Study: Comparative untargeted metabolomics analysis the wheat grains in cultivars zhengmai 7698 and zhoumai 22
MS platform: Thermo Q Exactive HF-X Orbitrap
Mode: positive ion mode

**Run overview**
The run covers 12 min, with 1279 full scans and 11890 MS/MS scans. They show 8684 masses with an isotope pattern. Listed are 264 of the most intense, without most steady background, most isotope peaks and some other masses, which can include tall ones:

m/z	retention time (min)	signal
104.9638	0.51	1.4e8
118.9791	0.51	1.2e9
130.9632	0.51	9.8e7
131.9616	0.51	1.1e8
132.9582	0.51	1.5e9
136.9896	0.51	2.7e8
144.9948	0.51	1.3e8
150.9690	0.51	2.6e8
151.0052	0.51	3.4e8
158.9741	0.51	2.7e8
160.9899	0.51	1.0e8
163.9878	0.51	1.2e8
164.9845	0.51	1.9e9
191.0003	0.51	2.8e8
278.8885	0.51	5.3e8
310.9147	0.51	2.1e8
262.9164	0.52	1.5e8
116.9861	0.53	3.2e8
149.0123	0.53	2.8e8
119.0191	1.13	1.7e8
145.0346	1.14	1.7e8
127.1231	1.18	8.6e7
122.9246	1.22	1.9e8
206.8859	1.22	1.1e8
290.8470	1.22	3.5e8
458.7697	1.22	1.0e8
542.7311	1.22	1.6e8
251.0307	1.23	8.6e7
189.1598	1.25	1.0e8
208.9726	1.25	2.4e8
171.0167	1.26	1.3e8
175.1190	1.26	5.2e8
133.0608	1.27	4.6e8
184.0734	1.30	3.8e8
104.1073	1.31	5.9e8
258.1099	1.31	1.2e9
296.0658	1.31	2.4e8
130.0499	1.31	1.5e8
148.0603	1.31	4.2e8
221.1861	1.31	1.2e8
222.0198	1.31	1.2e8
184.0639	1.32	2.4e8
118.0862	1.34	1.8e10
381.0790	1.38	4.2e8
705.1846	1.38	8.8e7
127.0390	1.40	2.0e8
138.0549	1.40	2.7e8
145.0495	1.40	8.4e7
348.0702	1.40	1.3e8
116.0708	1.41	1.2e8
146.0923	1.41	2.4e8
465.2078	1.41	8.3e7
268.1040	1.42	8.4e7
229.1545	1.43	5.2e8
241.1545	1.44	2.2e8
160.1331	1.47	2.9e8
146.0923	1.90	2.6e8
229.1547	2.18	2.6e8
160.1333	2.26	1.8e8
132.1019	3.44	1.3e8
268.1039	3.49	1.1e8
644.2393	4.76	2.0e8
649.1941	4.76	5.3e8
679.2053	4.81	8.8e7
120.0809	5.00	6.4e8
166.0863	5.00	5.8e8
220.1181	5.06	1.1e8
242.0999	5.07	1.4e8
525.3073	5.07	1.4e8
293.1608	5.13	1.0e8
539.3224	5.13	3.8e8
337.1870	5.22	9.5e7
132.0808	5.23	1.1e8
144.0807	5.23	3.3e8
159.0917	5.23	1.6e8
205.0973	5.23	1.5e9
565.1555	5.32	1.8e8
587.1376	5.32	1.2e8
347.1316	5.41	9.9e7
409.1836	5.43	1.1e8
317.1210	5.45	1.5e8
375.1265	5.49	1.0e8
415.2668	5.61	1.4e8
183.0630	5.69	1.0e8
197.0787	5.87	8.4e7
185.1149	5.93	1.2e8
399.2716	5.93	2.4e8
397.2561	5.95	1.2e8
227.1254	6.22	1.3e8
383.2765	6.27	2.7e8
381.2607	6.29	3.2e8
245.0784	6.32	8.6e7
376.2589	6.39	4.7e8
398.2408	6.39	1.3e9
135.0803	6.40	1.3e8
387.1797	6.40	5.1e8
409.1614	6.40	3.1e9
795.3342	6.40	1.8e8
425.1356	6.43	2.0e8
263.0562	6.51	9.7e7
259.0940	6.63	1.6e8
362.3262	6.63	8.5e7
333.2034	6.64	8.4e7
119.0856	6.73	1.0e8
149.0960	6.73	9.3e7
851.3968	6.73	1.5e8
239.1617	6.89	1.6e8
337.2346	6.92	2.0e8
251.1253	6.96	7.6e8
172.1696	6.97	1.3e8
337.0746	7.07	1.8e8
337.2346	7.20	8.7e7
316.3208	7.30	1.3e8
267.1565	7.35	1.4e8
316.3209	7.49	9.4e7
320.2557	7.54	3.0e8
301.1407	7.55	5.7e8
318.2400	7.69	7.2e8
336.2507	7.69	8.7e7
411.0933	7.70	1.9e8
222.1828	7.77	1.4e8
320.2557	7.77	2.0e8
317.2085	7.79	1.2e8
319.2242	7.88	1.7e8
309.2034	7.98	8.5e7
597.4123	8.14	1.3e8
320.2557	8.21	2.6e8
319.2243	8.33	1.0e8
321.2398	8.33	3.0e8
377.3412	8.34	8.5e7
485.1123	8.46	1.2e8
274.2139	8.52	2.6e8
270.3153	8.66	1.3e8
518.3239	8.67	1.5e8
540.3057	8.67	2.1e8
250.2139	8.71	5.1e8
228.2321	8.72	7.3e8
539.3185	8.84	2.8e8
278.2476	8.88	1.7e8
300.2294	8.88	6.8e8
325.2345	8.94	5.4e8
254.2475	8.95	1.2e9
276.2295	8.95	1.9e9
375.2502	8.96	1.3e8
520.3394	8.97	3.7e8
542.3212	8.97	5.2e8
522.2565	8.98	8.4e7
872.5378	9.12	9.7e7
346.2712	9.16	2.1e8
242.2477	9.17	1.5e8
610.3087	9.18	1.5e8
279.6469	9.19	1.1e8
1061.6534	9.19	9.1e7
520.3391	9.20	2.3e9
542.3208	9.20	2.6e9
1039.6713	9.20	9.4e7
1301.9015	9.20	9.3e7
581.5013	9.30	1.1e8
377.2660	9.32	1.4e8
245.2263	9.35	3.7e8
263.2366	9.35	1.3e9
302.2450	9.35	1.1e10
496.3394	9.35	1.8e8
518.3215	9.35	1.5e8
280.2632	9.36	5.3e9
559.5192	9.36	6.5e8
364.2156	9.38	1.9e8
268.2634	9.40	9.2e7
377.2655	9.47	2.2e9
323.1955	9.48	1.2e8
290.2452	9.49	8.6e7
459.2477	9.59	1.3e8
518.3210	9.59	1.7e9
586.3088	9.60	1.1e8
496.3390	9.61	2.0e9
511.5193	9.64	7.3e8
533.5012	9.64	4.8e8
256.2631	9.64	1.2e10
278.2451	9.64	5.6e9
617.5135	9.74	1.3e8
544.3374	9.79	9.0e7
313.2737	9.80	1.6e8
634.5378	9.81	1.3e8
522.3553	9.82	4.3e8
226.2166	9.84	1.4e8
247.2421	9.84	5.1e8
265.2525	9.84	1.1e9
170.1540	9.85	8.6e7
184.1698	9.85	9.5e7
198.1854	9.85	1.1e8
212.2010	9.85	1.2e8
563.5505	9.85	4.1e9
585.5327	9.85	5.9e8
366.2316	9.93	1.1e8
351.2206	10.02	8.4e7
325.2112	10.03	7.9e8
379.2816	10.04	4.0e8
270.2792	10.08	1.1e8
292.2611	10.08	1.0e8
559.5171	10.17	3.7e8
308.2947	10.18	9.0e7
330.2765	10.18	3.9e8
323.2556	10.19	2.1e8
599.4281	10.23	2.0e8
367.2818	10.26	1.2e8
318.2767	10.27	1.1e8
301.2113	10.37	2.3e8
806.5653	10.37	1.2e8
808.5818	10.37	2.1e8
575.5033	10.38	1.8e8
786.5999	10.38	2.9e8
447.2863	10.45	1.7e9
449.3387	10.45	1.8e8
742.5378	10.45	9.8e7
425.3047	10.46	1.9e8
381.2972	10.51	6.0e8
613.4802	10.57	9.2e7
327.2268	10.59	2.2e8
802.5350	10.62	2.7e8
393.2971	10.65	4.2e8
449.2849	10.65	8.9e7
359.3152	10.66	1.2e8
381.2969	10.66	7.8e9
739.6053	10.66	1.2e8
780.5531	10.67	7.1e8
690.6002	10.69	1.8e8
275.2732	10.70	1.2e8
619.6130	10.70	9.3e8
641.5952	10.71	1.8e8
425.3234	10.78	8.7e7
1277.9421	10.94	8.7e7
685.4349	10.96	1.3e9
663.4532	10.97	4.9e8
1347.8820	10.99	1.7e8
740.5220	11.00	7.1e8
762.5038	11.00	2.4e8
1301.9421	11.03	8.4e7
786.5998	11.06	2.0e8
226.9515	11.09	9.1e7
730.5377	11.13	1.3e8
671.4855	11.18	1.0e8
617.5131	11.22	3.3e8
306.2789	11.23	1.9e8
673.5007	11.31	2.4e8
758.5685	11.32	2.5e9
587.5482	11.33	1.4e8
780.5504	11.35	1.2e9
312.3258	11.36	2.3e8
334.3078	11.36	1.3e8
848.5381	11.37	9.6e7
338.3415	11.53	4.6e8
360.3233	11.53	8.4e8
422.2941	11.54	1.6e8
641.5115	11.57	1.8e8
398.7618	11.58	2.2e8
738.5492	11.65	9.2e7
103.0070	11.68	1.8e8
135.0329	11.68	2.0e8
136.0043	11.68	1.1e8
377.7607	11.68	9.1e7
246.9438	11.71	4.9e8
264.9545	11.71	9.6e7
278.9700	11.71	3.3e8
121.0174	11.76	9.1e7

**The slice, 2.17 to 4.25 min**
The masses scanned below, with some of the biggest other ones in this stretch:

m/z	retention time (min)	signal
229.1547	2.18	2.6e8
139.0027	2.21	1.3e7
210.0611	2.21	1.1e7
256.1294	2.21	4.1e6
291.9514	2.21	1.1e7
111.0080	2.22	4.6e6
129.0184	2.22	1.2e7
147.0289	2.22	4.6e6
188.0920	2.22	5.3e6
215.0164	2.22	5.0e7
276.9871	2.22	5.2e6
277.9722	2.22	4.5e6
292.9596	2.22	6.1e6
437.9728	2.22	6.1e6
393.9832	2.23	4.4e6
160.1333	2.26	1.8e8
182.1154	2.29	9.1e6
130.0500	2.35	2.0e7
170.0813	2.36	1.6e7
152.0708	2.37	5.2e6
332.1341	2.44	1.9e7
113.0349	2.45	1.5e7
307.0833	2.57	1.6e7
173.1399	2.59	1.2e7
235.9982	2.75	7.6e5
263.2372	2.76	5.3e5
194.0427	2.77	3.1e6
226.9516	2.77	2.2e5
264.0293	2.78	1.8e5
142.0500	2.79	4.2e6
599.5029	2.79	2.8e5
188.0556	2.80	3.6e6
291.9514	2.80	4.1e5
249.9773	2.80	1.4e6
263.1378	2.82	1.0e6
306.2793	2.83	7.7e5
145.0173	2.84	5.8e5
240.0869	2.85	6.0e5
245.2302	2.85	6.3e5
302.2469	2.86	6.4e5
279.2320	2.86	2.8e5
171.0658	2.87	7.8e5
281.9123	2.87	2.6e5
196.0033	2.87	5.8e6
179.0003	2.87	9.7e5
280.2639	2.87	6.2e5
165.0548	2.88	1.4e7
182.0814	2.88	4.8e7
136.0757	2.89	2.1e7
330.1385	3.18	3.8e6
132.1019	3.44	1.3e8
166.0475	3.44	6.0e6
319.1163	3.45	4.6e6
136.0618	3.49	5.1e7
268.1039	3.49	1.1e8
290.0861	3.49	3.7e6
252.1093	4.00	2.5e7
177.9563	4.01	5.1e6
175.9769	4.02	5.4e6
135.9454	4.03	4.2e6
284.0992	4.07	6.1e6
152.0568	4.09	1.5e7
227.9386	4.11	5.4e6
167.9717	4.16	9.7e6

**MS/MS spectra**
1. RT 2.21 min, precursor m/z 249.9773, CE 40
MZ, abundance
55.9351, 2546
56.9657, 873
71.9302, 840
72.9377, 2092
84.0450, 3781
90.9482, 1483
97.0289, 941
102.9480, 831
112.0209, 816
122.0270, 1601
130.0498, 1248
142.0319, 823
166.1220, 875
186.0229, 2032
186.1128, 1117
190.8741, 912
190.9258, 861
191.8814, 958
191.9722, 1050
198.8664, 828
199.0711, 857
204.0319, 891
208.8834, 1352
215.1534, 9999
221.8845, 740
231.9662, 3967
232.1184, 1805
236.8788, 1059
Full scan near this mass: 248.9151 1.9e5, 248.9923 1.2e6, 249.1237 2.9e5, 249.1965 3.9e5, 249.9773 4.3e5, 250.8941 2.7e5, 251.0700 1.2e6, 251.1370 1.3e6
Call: Reads as inorganic or metal-containing ion. A better scan would help confirm this. (p = 0.78)

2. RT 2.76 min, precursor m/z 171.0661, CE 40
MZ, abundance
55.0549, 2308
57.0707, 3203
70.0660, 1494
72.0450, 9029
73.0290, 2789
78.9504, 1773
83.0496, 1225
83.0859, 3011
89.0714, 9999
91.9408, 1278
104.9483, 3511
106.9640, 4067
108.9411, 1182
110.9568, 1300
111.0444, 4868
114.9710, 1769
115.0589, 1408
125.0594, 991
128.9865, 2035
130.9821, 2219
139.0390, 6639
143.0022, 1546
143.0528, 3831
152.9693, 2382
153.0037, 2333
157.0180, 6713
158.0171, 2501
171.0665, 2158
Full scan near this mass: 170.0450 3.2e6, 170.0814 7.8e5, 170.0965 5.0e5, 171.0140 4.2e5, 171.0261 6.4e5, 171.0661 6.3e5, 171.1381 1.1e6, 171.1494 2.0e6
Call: Mass differences fit CH4O to 139.0390, C2H4O2 to 111.0444. By mass alone: 111.0444 C6H7O2+, 89.0714 C3H9N2O+, 83.0859 C6H11+, 83.0496 C5H7O+, 73.0290 C3H5O2+, 57.0707 C4H9+, 55.0549 C4H7+. Formula: undetermined. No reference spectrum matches. The spectrum may be mixed.

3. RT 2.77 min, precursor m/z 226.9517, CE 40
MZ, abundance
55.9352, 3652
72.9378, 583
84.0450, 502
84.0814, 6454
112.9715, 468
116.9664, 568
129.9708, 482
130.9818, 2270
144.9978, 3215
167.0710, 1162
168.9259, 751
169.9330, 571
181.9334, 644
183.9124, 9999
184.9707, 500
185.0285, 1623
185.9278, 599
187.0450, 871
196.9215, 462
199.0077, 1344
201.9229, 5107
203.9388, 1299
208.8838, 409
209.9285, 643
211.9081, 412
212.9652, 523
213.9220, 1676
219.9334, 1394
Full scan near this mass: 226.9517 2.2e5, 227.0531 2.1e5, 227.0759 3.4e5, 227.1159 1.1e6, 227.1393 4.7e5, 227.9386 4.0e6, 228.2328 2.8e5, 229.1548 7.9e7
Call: Reads as salt cluster ion. (p = 0.80) The spectrum may be mixed.

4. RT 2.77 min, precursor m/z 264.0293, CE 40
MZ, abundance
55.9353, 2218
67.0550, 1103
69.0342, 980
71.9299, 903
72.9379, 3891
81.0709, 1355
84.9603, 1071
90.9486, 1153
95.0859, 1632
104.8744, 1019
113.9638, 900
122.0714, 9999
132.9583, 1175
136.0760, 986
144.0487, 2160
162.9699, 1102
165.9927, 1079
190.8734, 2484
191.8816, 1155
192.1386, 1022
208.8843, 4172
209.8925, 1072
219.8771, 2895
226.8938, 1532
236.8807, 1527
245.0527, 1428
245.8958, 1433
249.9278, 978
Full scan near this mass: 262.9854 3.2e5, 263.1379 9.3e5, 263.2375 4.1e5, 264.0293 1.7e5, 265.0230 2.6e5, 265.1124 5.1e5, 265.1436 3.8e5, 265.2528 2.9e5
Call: Reads as inorganic or metal-containing ion. (p = 0.65) The spectrum may be mixed.

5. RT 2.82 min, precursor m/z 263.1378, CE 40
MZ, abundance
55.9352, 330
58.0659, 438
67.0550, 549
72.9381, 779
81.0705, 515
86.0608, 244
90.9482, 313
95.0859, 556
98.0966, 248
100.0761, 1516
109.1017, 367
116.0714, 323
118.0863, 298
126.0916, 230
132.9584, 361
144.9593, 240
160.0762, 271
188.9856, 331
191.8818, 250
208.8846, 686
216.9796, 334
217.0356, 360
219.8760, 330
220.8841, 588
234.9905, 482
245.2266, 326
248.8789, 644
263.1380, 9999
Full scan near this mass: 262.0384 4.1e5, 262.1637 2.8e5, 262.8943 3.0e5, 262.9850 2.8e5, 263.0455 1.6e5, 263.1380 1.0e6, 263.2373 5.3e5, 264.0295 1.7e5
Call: Composition C12H20N2NaO3+; not identified further. Another ion of the same compound would help confirm this. The spectrum may be mixed.

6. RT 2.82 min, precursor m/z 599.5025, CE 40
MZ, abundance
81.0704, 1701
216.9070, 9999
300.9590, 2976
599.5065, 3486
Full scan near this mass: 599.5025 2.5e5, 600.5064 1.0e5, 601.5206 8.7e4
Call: Best ion formula, uncertain: C39H67O4+. Another ion of the same compound would help confirm this. Some main peaks are unassigned, so the spectrum may be mixed.

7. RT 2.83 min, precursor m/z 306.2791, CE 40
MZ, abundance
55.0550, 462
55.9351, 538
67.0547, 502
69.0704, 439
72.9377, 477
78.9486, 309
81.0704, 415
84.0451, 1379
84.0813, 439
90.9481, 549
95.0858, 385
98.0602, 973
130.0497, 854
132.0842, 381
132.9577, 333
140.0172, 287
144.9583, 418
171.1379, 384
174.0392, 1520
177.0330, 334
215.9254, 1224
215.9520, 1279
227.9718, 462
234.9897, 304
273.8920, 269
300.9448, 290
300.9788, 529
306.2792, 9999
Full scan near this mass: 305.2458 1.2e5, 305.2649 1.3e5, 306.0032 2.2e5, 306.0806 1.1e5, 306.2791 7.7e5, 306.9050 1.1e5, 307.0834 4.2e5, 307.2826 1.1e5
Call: Best ion formula, uncertain: C20H36NO+.

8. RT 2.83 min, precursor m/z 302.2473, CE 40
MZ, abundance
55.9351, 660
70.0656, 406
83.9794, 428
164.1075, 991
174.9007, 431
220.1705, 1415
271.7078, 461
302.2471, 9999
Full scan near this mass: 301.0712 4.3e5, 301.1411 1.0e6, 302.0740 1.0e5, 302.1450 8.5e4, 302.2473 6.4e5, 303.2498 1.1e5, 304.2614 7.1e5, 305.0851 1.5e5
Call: C20H32NO+; most likely C20H31NO as [M+H]+. No structure assigned. (p = 0.74).
Fragment ions:
70.0656 = C4H8N+
164.1075 = C10H14NO+ (loss of C10H18)
220.1705 = C14H22NO+ (loss of C6H10)
302.2471 = C20H32NO+ precursor
Possible structures for C20H31NO [M+H]+ (probability):
OC(CCN1CCCCC1)(c1ccccc1)C1CCCCC1 (0.23)
other (0.77)

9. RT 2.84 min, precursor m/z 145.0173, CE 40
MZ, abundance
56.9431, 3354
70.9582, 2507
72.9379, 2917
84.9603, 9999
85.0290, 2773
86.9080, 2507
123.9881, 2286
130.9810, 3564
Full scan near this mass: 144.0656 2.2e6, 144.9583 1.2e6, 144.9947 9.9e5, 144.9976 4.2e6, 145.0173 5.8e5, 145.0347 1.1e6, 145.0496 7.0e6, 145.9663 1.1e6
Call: Reads as inorganic or metal-containing ion. (p = 0.80) The spectrum may be mixed.

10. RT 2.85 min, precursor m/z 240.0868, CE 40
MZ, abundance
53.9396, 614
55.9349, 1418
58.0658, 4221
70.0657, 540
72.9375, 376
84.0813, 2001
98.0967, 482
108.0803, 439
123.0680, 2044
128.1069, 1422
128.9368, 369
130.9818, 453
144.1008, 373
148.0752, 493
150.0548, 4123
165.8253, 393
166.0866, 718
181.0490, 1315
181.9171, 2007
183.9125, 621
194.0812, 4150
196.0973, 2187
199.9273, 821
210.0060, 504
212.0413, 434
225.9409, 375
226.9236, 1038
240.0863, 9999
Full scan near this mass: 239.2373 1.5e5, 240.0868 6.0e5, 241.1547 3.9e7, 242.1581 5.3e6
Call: Best ion formula, uncertain: C11H14NO5+. (p = 0.84).
Fragment ions:
58.0658 = C3H8N+ (loss of C8H6O5)
70.0657 = C4H8N+ (loss of C7H6O5)
84.0813 = C5H10N+ (loss of C6H4O5)
108.0803 = C7H10N+ (loss of C4H4O5)
123.0680 = C7H9NO+•
148.0752 = C9H10NO+ (loss of C2H4O4)
150.0548 = C8H8NO2+ (loss of C3H6O3)
166.0866 = C9H12NO2+ (loss of C2H2O3)
194.0812 = C10H12NO3+ (loss of CH2O2)
196.0973 = C10H14NO3+ (loss of CO2)
240.0863 = C11H14NO5+ precursor

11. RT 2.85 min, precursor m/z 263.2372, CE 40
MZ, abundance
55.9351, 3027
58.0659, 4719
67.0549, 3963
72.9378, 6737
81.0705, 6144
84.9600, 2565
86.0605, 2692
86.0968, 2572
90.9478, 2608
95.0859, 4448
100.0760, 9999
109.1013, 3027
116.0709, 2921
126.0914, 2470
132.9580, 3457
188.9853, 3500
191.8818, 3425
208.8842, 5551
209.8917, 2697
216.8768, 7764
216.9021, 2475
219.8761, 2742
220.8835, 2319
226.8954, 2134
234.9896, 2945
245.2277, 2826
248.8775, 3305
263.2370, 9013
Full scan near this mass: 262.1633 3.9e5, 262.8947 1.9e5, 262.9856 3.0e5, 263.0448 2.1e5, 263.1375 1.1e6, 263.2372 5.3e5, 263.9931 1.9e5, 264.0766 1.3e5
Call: By mass alone: 109.1013 C8H13+, 95.0859 C7H11+, 81.0705 C6H9+, 67.0549 C5H7+, 58.0659 C3H8N+. Formula: undetermined. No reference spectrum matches. The spectrum may be mixed.

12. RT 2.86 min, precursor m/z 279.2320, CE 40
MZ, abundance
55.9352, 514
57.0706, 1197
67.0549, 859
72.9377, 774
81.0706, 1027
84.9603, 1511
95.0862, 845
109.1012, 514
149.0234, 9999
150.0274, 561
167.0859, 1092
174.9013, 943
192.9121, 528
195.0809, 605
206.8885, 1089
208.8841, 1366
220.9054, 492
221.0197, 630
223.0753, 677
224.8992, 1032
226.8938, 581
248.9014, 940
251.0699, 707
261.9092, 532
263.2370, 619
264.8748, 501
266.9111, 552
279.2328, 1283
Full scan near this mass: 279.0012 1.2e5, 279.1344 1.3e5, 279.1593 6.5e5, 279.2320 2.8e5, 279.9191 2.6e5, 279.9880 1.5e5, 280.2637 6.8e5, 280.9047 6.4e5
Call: Best ion formula, uncertain: C18H31O2+. Some main peaks are unassigned, so the spectrum may be mixed. The spectrum may be mixed.

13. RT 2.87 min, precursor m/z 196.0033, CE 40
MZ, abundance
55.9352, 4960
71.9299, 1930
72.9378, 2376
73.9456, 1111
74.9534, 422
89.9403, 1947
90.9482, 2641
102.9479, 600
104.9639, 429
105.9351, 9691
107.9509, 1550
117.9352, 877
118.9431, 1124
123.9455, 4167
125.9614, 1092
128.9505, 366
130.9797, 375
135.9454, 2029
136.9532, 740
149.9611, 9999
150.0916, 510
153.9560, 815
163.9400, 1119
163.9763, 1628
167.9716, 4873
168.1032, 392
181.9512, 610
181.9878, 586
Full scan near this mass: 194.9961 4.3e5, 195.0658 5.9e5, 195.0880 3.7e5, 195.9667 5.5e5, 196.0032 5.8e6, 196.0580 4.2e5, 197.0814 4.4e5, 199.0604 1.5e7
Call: Reads as inorganic or metal-containing ion. (p = 0.80)

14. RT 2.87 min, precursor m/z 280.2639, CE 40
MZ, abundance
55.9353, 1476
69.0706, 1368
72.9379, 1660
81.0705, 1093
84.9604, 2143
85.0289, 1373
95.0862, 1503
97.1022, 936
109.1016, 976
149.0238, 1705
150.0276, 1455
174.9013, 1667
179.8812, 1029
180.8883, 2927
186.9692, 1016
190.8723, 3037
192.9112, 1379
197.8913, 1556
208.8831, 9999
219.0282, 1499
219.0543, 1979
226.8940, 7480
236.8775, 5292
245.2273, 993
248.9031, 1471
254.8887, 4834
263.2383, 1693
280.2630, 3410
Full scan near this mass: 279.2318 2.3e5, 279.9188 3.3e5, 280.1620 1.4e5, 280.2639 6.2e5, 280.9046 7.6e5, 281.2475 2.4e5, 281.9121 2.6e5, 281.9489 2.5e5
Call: By mass alone: 109.1016 C8H13+, 97.1022 C7H13+, 95.0862 C7H11+, 81.0705 C6H9+, 69.0706 C5H9+. Formula: undetermined. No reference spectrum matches. The spectrum may be mixed.

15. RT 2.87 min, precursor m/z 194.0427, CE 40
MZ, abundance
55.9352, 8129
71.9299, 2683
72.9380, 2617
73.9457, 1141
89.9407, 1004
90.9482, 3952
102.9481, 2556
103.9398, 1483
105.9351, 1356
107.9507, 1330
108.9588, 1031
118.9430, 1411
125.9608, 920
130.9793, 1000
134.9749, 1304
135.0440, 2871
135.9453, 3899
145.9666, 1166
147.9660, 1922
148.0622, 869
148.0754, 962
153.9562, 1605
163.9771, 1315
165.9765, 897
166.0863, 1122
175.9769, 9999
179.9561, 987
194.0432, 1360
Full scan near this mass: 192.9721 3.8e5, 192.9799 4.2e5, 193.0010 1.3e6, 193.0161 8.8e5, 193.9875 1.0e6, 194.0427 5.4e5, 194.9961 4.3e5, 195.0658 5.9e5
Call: Reads as inorganic or metal-containing ion. (p = 0.80) The spectrum may be mixed.

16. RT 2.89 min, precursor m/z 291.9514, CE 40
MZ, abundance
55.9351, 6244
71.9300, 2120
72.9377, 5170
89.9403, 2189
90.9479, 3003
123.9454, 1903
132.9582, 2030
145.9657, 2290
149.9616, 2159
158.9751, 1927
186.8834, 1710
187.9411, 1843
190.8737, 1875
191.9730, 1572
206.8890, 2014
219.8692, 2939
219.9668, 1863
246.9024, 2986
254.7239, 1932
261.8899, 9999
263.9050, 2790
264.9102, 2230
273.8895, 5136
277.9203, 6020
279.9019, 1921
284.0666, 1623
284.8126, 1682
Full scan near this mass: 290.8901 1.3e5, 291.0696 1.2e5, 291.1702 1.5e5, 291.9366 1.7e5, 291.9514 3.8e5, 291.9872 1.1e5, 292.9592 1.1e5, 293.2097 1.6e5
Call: Reads as inorganic or metal-containing ion. (p = 0.80)

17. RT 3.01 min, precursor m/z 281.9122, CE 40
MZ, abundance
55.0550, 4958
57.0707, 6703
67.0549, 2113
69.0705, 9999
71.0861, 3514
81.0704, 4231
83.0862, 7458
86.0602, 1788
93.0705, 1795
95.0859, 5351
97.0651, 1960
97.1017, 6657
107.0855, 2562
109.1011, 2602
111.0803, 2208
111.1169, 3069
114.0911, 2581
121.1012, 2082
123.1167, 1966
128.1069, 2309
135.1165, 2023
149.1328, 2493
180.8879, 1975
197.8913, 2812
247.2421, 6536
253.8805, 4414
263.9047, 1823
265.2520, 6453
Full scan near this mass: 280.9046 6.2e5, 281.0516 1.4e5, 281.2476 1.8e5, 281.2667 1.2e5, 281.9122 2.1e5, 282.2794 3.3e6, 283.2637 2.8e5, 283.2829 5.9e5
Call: Mass differences fit C2H4 to 253.8805. By mass alone: 81.0704 C6H9+, 71.0861 C5H11+, 69.0705 C5H9+, 67.0549 C5H7+, 57.0707 C4H9+, 55.0550 C4H7+. Formula: undetermined. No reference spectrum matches. The spectrum may be mixed.

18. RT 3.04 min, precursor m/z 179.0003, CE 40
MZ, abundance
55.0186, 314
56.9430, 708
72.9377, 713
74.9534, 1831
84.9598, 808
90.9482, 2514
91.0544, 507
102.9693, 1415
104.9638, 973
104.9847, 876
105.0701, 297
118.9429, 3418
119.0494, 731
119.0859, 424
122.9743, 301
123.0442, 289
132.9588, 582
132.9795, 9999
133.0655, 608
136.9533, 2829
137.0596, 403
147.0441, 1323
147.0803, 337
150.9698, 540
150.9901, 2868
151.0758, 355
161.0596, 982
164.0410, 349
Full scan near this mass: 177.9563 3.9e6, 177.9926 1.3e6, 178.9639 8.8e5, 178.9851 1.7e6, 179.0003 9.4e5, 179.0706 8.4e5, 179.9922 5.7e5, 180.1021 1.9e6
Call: Reads as inorganic or metal-containing ion. (p = 0.80) The spectrum may be mixed.

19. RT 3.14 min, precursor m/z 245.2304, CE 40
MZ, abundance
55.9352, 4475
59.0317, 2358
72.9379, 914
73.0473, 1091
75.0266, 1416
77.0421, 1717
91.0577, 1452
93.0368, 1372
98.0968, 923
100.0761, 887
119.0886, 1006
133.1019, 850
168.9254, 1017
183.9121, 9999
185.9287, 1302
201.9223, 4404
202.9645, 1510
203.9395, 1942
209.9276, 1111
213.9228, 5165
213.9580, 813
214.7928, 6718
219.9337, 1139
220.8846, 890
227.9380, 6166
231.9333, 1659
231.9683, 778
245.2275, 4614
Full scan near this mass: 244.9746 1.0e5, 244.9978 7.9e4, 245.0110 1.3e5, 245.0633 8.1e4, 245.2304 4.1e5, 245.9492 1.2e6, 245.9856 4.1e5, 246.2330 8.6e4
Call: Formula: undetermined. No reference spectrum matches. The spectrum may be mixed.

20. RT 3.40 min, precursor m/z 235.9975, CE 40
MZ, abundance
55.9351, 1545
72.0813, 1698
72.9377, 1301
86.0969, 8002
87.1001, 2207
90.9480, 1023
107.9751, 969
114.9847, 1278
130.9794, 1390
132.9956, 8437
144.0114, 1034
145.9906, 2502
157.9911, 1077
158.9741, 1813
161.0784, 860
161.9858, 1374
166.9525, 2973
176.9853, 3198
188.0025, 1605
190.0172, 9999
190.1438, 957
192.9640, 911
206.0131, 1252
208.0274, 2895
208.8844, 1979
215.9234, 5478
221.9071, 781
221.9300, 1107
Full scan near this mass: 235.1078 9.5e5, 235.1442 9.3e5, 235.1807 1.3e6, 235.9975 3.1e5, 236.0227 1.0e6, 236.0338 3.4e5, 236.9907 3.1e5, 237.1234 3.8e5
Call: Formula: undetermined. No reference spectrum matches. The spectrum may be mixed.

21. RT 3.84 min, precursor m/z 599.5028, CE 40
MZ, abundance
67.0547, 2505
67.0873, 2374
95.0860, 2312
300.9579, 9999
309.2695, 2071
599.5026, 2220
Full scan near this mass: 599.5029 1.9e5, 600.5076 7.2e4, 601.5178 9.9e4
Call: By mass alone: 95.0860 C7H11+, 67.0547 C5H7+. Formula: undetermined. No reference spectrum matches.

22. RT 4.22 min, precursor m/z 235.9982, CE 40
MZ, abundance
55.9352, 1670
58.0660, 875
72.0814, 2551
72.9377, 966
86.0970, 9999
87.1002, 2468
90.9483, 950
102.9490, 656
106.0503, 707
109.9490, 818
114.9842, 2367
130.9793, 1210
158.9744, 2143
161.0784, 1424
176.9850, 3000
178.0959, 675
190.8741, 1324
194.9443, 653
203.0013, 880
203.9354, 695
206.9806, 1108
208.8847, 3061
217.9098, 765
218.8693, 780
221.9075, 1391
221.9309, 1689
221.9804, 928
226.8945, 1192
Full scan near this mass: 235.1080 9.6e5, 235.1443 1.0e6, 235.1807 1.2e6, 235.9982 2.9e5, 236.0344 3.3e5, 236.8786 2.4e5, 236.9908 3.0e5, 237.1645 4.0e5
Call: Reads as inorganic or metal-containing ion. (p = 0.65) The spectrum may be mixed.

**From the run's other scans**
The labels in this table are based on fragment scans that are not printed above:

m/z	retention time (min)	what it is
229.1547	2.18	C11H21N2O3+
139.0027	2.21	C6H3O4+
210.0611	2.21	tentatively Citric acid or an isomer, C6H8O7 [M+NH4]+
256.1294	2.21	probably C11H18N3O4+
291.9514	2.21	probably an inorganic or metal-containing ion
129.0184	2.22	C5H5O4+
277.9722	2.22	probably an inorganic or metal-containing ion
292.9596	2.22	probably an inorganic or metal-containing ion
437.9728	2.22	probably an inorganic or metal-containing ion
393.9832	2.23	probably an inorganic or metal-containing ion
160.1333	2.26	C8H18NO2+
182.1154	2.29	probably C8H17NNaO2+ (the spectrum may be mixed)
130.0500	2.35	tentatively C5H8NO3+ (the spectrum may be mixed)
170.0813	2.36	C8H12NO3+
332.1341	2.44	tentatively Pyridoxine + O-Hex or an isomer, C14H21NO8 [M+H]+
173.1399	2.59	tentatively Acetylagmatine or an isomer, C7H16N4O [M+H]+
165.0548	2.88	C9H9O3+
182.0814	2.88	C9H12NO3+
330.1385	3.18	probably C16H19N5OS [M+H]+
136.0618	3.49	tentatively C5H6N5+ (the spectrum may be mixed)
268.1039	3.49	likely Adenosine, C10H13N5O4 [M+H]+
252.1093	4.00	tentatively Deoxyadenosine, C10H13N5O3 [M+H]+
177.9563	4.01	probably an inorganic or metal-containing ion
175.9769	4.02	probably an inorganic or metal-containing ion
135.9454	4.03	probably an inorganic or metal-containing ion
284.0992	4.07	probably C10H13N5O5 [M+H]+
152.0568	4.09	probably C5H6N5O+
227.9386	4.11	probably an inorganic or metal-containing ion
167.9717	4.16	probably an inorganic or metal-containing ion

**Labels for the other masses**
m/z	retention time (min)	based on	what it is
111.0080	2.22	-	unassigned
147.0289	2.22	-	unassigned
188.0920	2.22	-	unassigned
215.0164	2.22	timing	probably [M+Na]+ of the molecule that gives 210.0611 (tentatively Citric acid or an isomer)
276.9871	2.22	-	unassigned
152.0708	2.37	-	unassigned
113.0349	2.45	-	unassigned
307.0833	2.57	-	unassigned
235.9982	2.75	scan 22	probably an inorganic or metal-containing ion
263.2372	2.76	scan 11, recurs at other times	unassigned (perhaps background, or a peak's tail)
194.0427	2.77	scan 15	probably an inorganic or metal-containing ion
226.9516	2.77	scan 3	probably a salt cluster ion
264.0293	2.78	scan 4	probably an inorganic or metal-containing ion
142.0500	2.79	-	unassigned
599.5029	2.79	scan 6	tentatively C39H67O4+ (the spectrum may be mixed)
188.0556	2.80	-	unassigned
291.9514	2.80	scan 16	probably an inorganic or metal-containing ion
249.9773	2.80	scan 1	probably an inorganic or metal-containing ion
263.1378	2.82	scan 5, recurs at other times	probably C12H20N2NaO3+ (the spectrum may be mixed) (perhaps background, or a peak's tail)
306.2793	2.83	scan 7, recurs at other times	tentatively C20H36NO+ (perhaps background, or a peak's tail)
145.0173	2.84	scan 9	probably an inorganic or metal-containing ion
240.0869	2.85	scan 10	tentatively C11H14NO5+
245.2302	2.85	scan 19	unassigned
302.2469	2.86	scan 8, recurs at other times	probably C20H31NO [M+H]+ (perhaps background, or a peak's tail)
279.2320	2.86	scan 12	tentatively C18H31O2+ (the spectrum may be mixed)
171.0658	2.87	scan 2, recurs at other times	unassigned (perhaps background, or a peak's tail)
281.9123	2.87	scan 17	unassigned
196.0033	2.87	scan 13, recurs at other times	probably an inorganic or metal-containing ion (perhaps background, or a peak's tail)
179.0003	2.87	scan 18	probably an inorganic or metal-containing ion
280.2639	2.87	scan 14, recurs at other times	unassigned (perhaps background, or a peak's tail)
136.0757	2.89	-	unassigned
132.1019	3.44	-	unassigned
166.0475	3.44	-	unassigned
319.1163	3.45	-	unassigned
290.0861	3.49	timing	probably [M+Na]+ of the molecule that gives 268.1039 (likely Adenosine)

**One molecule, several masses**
- At 2.21 min, 2 masses probably come from one molecule, tentatively Citric acid or an isomer (C6H8O7): 210.0611 [M+NH4]+ and 215.0164 [M+Na]+.
- At 3.49 min, 2 masses probably come from one molecule, likely Adenosine (C10H13N5O4): 268.1039 [M+H]+ and 290.0861 [M+Na]+.